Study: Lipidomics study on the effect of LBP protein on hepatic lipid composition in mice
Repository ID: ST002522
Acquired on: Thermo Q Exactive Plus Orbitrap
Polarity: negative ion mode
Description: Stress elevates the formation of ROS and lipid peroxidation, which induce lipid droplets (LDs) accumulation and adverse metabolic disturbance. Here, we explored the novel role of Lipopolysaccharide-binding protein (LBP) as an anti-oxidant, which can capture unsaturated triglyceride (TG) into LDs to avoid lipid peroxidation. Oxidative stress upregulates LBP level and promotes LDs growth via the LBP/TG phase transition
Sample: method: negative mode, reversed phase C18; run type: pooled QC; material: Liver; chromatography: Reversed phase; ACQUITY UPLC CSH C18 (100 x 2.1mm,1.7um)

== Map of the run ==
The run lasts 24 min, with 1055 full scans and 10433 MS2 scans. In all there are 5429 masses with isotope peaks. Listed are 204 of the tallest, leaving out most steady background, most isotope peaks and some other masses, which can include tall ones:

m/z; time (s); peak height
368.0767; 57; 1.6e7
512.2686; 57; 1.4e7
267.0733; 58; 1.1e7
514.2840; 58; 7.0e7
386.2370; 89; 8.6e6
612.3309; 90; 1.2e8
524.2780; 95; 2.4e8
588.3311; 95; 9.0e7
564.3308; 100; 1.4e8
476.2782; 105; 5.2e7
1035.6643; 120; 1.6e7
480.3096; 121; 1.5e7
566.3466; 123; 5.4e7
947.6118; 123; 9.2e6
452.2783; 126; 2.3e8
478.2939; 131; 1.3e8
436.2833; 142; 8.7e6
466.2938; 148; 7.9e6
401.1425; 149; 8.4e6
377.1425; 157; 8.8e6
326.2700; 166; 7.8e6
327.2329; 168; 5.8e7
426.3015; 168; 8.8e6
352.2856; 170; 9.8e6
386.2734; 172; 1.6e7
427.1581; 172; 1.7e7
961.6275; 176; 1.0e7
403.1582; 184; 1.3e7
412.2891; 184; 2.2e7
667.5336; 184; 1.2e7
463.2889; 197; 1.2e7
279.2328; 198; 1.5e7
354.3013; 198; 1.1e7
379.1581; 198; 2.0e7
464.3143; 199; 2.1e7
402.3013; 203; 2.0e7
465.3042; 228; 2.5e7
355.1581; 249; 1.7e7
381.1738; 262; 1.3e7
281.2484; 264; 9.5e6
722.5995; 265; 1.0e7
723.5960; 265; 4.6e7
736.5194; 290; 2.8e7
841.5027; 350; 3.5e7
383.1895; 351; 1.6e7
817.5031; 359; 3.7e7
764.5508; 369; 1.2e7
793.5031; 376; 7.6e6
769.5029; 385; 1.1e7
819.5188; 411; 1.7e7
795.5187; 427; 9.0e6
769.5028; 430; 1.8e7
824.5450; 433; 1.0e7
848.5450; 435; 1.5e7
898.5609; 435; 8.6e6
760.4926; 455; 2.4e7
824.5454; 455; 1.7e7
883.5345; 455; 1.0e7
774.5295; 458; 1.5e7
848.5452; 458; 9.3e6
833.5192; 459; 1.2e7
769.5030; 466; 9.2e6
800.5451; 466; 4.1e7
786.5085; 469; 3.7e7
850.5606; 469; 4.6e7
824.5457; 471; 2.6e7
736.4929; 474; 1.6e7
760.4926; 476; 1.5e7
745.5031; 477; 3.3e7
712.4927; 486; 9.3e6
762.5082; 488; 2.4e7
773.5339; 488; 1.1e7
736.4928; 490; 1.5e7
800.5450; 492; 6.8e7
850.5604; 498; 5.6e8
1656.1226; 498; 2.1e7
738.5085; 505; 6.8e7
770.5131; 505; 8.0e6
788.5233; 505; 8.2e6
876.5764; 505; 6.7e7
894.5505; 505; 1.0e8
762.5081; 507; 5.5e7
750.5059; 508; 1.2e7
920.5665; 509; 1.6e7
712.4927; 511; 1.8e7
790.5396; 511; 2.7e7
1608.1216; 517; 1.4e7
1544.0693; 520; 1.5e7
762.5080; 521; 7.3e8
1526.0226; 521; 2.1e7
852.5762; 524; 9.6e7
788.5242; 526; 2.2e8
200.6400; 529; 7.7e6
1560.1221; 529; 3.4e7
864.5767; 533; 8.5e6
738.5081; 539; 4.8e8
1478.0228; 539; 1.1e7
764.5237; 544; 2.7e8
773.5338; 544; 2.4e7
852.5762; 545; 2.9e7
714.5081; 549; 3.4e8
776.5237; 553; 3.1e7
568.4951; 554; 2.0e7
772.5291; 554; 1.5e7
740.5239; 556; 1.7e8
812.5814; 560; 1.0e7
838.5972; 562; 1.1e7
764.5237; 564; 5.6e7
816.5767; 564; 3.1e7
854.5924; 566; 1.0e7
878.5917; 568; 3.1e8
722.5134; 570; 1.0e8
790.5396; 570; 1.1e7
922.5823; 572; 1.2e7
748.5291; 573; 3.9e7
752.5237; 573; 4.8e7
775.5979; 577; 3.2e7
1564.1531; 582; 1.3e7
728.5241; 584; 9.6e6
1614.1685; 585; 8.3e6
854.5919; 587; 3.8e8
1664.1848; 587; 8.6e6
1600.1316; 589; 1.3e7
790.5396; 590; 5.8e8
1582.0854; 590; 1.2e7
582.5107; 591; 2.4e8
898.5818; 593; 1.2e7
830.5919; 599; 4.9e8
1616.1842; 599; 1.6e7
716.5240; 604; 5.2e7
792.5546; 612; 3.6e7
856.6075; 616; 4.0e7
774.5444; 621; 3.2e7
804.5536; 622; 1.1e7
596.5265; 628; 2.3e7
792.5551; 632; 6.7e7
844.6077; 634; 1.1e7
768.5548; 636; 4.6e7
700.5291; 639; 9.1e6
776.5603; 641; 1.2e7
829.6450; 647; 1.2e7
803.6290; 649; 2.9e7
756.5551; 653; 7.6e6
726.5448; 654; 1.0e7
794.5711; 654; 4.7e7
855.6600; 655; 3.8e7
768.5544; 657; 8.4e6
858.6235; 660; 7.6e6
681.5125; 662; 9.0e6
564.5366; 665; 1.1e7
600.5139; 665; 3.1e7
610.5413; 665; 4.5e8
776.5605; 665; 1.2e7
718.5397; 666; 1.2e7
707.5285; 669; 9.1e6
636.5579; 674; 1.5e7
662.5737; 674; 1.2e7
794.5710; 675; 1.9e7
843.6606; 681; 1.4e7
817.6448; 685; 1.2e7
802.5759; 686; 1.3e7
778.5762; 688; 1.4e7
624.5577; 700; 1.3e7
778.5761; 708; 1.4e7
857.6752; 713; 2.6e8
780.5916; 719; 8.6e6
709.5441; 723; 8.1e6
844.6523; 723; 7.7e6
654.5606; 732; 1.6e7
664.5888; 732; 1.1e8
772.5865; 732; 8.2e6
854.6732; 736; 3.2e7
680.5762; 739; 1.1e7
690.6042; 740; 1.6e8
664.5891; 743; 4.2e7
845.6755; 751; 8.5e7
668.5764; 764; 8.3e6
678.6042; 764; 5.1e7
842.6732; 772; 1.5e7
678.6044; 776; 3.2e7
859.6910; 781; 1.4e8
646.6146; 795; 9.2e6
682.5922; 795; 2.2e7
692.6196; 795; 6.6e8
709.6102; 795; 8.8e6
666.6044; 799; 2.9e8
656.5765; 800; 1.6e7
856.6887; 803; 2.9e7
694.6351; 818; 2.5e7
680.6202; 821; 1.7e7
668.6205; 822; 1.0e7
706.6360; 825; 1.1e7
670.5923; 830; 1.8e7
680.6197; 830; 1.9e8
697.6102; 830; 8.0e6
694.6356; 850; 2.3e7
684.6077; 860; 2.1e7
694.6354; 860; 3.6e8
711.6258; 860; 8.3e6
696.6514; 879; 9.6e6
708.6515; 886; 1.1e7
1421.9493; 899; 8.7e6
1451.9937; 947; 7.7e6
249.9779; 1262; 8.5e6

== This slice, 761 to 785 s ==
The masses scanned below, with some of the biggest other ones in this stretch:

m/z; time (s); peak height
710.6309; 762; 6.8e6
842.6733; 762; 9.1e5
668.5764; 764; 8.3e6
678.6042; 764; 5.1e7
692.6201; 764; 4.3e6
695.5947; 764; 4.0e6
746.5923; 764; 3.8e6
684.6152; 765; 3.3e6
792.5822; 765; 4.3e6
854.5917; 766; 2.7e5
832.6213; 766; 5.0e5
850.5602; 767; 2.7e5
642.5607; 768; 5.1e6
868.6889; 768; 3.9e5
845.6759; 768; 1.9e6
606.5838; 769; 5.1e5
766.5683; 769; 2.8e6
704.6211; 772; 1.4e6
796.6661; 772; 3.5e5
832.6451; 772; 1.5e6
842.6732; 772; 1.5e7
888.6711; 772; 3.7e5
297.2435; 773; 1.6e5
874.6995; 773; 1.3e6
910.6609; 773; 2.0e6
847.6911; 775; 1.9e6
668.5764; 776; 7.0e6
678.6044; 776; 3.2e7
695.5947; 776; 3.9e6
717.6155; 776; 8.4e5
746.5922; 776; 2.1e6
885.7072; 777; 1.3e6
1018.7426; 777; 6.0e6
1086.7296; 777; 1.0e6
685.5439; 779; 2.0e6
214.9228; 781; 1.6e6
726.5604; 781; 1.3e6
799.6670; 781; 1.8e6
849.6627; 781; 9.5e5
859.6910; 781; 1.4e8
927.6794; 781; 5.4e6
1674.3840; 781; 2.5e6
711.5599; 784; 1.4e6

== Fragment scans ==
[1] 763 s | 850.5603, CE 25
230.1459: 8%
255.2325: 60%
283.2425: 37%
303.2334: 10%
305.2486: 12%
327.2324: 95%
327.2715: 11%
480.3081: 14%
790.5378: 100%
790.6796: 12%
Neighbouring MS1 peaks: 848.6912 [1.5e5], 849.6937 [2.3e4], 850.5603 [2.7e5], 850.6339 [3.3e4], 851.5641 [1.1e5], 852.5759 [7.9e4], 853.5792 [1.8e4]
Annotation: Level 3: PC 16:0_22:6 | C46H80NO8P | [M+HCOO]-. Chain lengths come from the fragments; sn-positions and double-bond positions are open.
Assigned peaks:
- m/z 790.5378 C45H77NO8P- (C2H4O2 lost)
- m/z 480.3081 C23H47NO7P-
- m/z 327.2324 C22H31O2-
- m/z 305.2486 C20H33O2-
- m/z 303.2334 C20H31O2-
- m/z 283.2425 C21H31-
- m/z 255.2325 C16H31O2-

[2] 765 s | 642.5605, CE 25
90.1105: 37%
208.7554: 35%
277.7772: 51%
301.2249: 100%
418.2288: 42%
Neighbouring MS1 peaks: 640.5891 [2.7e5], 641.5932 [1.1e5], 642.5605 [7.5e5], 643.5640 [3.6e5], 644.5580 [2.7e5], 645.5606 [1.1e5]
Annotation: Best ion formula, uncertain: C39H77ClNO3-. Another ion of the same compound would help confirm this. Much of the strong signal is not assigned to this ion.

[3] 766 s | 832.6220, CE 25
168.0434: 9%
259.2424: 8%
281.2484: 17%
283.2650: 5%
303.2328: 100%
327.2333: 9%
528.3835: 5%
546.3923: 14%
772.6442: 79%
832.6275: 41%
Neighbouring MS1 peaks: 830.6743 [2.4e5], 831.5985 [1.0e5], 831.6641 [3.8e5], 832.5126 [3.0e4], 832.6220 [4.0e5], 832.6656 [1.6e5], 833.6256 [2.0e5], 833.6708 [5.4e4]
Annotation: Likely formula C49H88NO7P ([M-H]-, ion C49H87NO7P-).
Assigned peaks:
- m/z 832.6275 precursor
- m/z 546.3923 C29H57NO6P-
- m/z 327.2333 C22H31O2-
- m/z 303.2328 C20H31O2-
- m/z 281.2484 C18H33O2-
- m/z 259.2424 C19H31-
- m/z 168.0434 C4H11NO4P-

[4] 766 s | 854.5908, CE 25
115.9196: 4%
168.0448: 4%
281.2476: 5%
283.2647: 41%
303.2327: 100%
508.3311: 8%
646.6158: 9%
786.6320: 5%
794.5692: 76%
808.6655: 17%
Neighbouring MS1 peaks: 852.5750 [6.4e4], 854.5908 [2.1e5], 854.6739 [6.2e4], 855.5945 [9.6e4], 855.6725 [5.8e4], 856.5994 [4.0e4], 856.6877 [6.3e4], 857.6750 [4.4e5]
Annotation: phosphatidylcholine; PC 18:0_20:4; C46H84NO8P; [M+HCOO]-.
Assigned peaks:
- m/z 794.5692 C45H81NO8P- (C2H4O2 lost)
- m/z 303.2327 C20H31O2-
- m/z 283.2647 C18H35O2-
- m/z 281.2476 C18H33O2-
- m/z 168.0448 C11H6NO-

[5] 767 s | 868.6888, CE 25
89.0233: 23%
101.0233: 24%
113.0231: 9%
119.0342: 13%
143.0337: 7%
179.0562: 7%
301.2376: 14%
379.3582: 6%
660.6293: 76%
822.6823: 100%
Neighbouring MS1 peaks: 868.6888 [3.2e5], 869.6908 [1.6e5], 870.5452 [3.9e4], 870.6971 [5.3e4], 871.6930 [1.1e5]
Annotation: Ion formula C50H94NO10-; adduct and structure open.
Assigned peaks:
- m/z 822.6823 C49H92NO8- (CH2O2 lost)
- m/z 660.6293 C43H82NO3-
- m/z 379.3582 C25H47O2-
- m/z 301.2376 C17H33O4-
- m/z 179.0562 C6H11O6-
- m/z 119.0342 C4H7O4-

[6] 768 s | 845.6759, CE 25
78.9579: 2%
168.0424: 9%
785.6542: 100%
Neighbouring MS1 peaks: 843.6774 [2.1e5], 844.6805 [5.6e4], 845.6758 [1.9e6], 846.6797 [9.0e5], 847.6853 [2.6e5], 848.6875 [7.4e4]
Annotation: Likely formula C46H93N2O6P ([M+HCOO]-, ion C47H94N2O8P-). Likely class: Sphingolipids.
Assigned peaks:
- m/z 785.6542 C45H90N2O6P- (C2H4O2 lost)
- m/z 168.0424 C4H11NO4P-

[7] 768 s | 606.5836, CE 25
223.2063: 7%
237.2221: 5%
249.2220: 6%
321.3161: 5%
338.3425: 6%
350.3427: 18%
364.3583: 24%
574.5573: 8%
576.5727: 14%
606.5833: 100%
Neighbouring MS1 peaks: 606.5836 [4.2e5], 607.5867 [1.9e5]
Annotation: Ion formula C39H76NO3-; adduct and structure open.
Assigned peaks:
- m/z 606.5833 precursor
- m/z 576.5727 C38H74NO2- (CH2O lost)
- m/z 574.5573 C38H72NO2- (CH4O lost)
- m/z 364.3583 C24H46NO-
- m/z 350.3427 C23H44NO-
- m/z 338.3425 C22H44NO-
- m/z 321.3161 C22H41O-
- m/z 249.2220 C17H29O-
- m/z 237.2221 C16H29O-
- m/z 223.2063 C15H27O-

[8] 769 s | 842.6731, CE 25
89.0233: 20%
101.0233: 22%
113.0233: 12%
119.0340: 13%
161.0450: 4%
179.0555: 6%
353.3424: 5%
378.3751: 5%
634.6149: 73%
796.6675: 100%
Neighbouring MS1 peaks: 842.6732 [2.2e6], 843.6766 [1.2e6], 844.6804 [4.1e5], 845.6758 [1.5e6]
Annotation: Ion formula C48H92NO10-; adduct and structure open.
Assigned peaks:
- m/z 796.6675 C47H90NO8- (CH2O2 lost)
- m/z 634.6149 C41H80NO3-
- m/z 353.3424 C23H45O2-
- m/z 179.0555 C6H11O6-
- m/z 119.0340 C4H7O4-
- m/z 113.0233 C5H5O3-
- m/z 101.0233 C4H5O3-

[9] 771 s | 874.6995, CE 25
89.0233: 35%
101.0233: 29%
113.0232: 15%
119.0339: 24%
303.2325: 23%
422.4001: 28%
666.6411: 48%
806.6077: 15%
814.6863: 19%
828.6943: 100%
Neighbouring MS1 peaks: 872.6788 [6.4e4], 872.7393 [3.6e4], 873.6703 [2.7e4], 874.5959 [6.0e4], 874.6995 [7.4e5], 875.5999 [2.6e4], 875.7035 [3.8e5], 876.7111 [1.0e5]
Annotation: Ion formula C49H96NO11-; adduct and structure open.
Assigned peaks:
- m/z 828.6943 C48H94NO9- (CH2O2 lost)
- m/z 666.6411 C42H84NO4-
- m/z 422.4001 C27H52NO2-
- m/z 303.2325 C20H31O2-
- m/z 119.0339 C4H7O4-

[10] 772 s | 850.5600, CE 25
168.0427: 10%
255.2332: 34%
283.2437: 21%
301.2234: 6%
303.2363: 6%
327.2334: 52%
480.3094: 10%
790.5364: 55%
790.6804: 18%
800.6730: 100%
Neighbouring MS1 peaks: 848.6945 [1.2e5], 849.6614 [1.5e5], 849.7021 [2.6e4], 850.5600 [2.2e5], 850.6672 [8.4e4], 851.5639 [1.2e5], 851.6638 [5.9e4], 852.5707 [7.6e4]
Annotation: Level 3: PC 16:0_22:6 | C46H80NO8P | [M+HCOO]-.
Assigned peaks:
- m/z 790.5364 C45H77NO8P- (C2H4O2 lost)
- m/z 480.3094 C23H47NO7P-
- m/z 327.2334 C22H31O2-
- m/z 283.2437 C21H31-
- m/z 255.2332 C16H31O2-
- m/z 168.0427 C4H11NO4P-

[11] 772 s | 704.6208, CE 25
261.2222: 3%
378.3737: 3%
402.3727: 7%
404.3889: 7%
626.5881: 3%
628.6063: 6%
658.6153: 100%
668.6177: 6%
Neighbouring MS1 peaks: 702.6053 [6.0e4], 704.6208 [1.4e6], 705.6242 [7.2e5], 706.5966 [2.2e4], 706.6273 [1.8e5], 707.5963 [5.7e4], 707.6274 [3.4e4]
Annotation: Ion formula C44H82NO5-; adduct and structure open. Likely class: Sphingolipids.
Assigned peaks:
- m/z 658.6153 C43H80NO3- (CH2O2 lost)
- m/z 404.3889 C27H50NO-
- m/z 402.3727 C27H48NO-

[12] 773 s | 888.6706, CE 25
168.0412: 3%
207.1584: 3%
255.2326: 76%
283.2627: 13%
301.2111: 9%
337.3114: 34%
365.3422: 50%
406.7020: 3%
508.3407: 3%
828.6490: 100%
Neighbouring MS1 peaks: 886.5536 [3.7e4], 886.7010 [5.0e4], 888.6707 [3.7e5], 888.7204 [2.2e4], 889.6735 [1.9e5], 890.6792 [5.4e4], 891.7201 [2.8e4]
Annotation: PC 16:0_24:1, C48H94NO8P, [M+HCOO]-; phosphatidylcholine by its class-specific fragments.
Assigned peaks:
- m/z 828.6490 C47H91NO8P- (C2H4O2 lost)
- m/z 365.3422 C24H45O2-
- m/z 337.3114 C22H41O2-
- m/z 255.2326 C16H31O2-

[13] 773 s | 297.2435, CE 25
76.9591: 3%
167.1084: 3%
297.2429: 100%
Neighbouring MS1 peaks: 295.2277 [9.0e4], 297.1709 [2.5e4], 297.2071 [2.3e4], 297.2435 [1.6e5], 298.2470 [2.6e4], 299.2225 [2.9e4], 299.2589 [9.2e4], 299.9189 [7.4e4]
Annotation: Ion formula C18H33O3-; adduct and structure open. This scan alone may not settle the call.
Assigned peaks:
- m/z 297.2429 precursor
- m/z 167.1084 C10H15O2-

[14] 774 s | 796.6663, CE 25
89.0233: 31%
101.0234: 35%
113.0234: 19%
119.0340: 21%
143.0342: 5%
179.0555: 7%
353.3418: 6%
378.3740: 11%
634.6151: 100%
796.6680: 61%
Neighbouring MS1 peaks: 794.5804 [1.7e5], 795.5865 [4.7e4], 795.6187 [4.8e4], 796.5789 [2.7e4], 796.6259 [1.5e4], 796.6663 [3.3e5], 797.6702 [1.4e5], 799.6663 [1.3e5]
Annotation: Comes out with scan 8, and the two masses fit one molecule, C47H91NO8, as [M+HCOO]- there and [M-H]- here. [M-H]- of HexCer 41:1;O2, C47H91NO8.
Assigned peaks:
- m/z 796.6680 precursor
- m/z 634.6151 C41H80NO3-
- m/z 378.3740 C25H48NO-
- m/z 353.3418 C23H45O2-
- m/z 179.0555 C6H11O6-
- m/z 143.0342 C6H7O4-
- m/z 119.0340 C4H7O4-
- m/z 113.0234 C5H5O3-
- m/z 101.0234 C4H5O3-

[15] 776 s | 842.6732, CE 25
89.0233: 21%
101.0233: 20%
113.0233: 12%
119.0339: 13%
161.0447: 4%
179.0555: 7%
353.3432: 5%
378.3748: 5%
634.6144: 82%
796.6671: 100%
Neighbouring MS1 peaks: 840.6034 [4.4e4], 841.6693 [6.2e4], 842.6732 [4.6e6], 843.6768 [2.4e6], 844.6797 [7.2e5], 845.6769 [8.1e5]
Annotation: Elutes with scan 14, and the two masses fit one molecule, C47H91NO8, as [M-H]- there and [M+HCOO]- here. The ion is then C48H92NO10-.
Assigned peaks:
- m/z 796.6671 C47H90NO8- (CH2O2 lost)
- m/z 634.6144 C41H80NO3-
- m/z 378.3748 C25H48NO-
- m/z 353.3432 C23H45O2-
- m/z 179.0555 C6H11O6-
- m/z 161.0447 C6H9O5-
- m/z 119.0339 C4H7O4-
- m/z 113.0233 C5H5O3-

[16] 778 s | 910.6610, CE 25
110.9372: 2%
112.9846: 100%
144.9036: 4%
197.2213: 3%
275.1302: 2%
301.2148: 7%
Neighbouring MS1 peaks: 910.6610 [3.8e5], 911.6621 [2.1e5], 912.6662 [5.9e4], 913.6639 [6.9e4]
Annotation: Comes out with scan 14, and together they fit one molecule, C47H91NO8, as [M-H]- there and [M+CF3COO]- here. Going by this scan only: Best ion formula, uncertain: C49H93NNaO12-. Another ion of the same compound would help confirm this.
Assigned peaks:
- m/z 301.2148 C18H30NaO2-
- m/z 112.9846 C2H2NaO4-

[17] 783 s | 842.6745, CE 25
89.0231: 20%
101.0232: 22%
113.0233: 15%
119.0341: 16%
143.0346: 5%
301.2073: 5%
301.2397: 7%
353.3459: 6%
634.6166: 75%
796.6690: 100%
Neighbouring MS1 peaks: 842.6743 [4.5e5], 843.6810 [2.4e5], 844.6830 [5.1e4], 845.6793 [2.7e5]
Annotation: Comes out with scan 14, and together they fit one molecule, C47H91NO8, as [M-H]- there and [M+HCOO]- here. The ion is then C48H92NO10-.

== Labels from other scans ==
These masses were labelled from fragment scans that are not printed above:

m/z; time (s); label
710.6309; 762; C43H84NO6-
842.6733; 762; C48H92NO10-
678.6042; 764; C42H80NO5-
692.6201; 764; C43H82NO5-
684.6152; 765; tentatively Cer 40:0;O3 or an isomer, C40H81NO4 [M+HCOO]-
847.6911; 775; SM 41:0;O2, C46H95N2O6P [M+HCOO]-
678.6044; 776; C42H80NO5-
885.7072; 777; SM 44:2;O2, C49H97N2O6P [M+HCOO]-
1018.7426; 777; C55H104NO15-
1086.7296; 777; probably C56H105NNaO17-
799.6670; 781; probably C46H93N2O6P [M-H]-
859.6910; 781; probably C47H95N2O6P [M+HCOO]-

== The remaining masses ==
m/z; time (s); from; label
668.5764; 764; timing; probably [M+Cl]- of the molecule that gives 678.6042 (C41H79NO3)
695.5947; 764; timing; probably [M+NO3]- of the molecule that gives 678.6042 (C41H79NO3)
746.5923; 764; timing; probably [M+HCOO+HCOONa]- of the molecule that gives 678.6042 (C41H79NO3)
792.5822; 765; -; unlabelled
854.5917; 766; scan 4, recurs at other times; PC 18:0_20:4, C46H84NO8P [M+HCOO]- (perhaps background, or a peak's tail)
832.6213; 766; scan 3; probably C49H88NO7P [M-H]-
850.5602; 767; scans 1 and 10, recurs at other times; PC 16:0_22:6, C46H80NO8P [M+HCOO]- (perhaps background, or a peak's tail)
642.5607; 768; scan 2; tentatively C39H77ClNO3- (the spectrum may be mixed)
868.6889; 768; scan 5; C50H94NO10-
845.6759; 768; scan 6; probably C46H93N2O6P [M+HCOO]-
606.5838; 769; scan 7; C39H76NO3-
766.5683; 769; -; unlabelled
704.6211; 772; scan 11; C44H82NO5-
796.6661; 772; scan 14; HexCer 41:1;O2, C47H91NO8 [M-H]-
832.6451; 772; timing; probably [M+Cl]- of the molecule that gives 796.6661 (HexCer 41:1;O2)
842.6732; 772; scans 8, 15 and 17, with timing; probably [M+HCOO]- of the molecule that gives 796.6661 (HexCer 41:1;O2)
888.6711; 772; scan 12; PC 16:0_24:1, C48H94NO8P [M+HCOO]-
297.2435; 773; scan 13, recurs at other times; probably C18H33O3- (perhaps background, or a peak's tail)
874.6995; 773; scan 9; C49H96NO11-
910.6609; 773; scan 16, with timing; tentatively C49H93NNaO12-, though it may just be [M+CF3COO]- of the molecule that gives 796.6661 (HexCer 41:1;O2)
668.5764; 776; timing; probably [M+Cl]- of the molecule that gives 678.6044 (C41H79NO3)
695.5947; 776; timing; probably [M+NO3]- of the molecule that gives 678.6044 (C41H79NO3)
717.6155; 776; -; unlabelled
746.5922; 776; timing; probably [M+HCOO+HCOONa]- of the molecule that gives 678.6044 (C41H79NO3)
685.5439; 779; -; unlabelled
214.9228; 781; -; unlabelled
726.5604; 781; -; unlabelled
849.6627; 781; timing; probably [M+Cl]- of the molecule that gives 859.6910 (C47H95N2O6P)
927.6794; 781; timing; probably [M+HCOO+HCOONa]- of the molecule that gives 859.6910 (C47H95N2O6P)
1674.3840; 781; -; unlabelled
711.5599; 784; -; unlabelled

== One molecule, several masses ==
- At 764 s, 4 masses probably come from one molecule, C41H79NO3: 678.6042 [M+HCOO]-, 668.5764 [M+Cl]-, 695.5947 [M+NO3]- and 746.5923 [M+HCOO+HCOONa]-.
- At 772 s, 3 masses probably come from one molecule, HexCer 41:1;O2 (C47H91NO8): 796.6661 [M-H]-, 842.6732 [M+HCOO]- and 832.6451 [M+Cl]-.
- At 776 s, 4 masses probably come from one molecule, C41H79NO3: 678.6044 [M+HCOO]-, 668.5764 [M+Cl]-, 695.5947 [M+NO3]- and 746.5922 [M+HCOO+HCOONa]-.
- At 781 s, 3 masses probably come from one molecule, C47H95N2O6P: 859.6910 [M+HCOO]-, 849.6627 [M+Cl]- and 927.6794 [M+HCOO+HCOONa]-.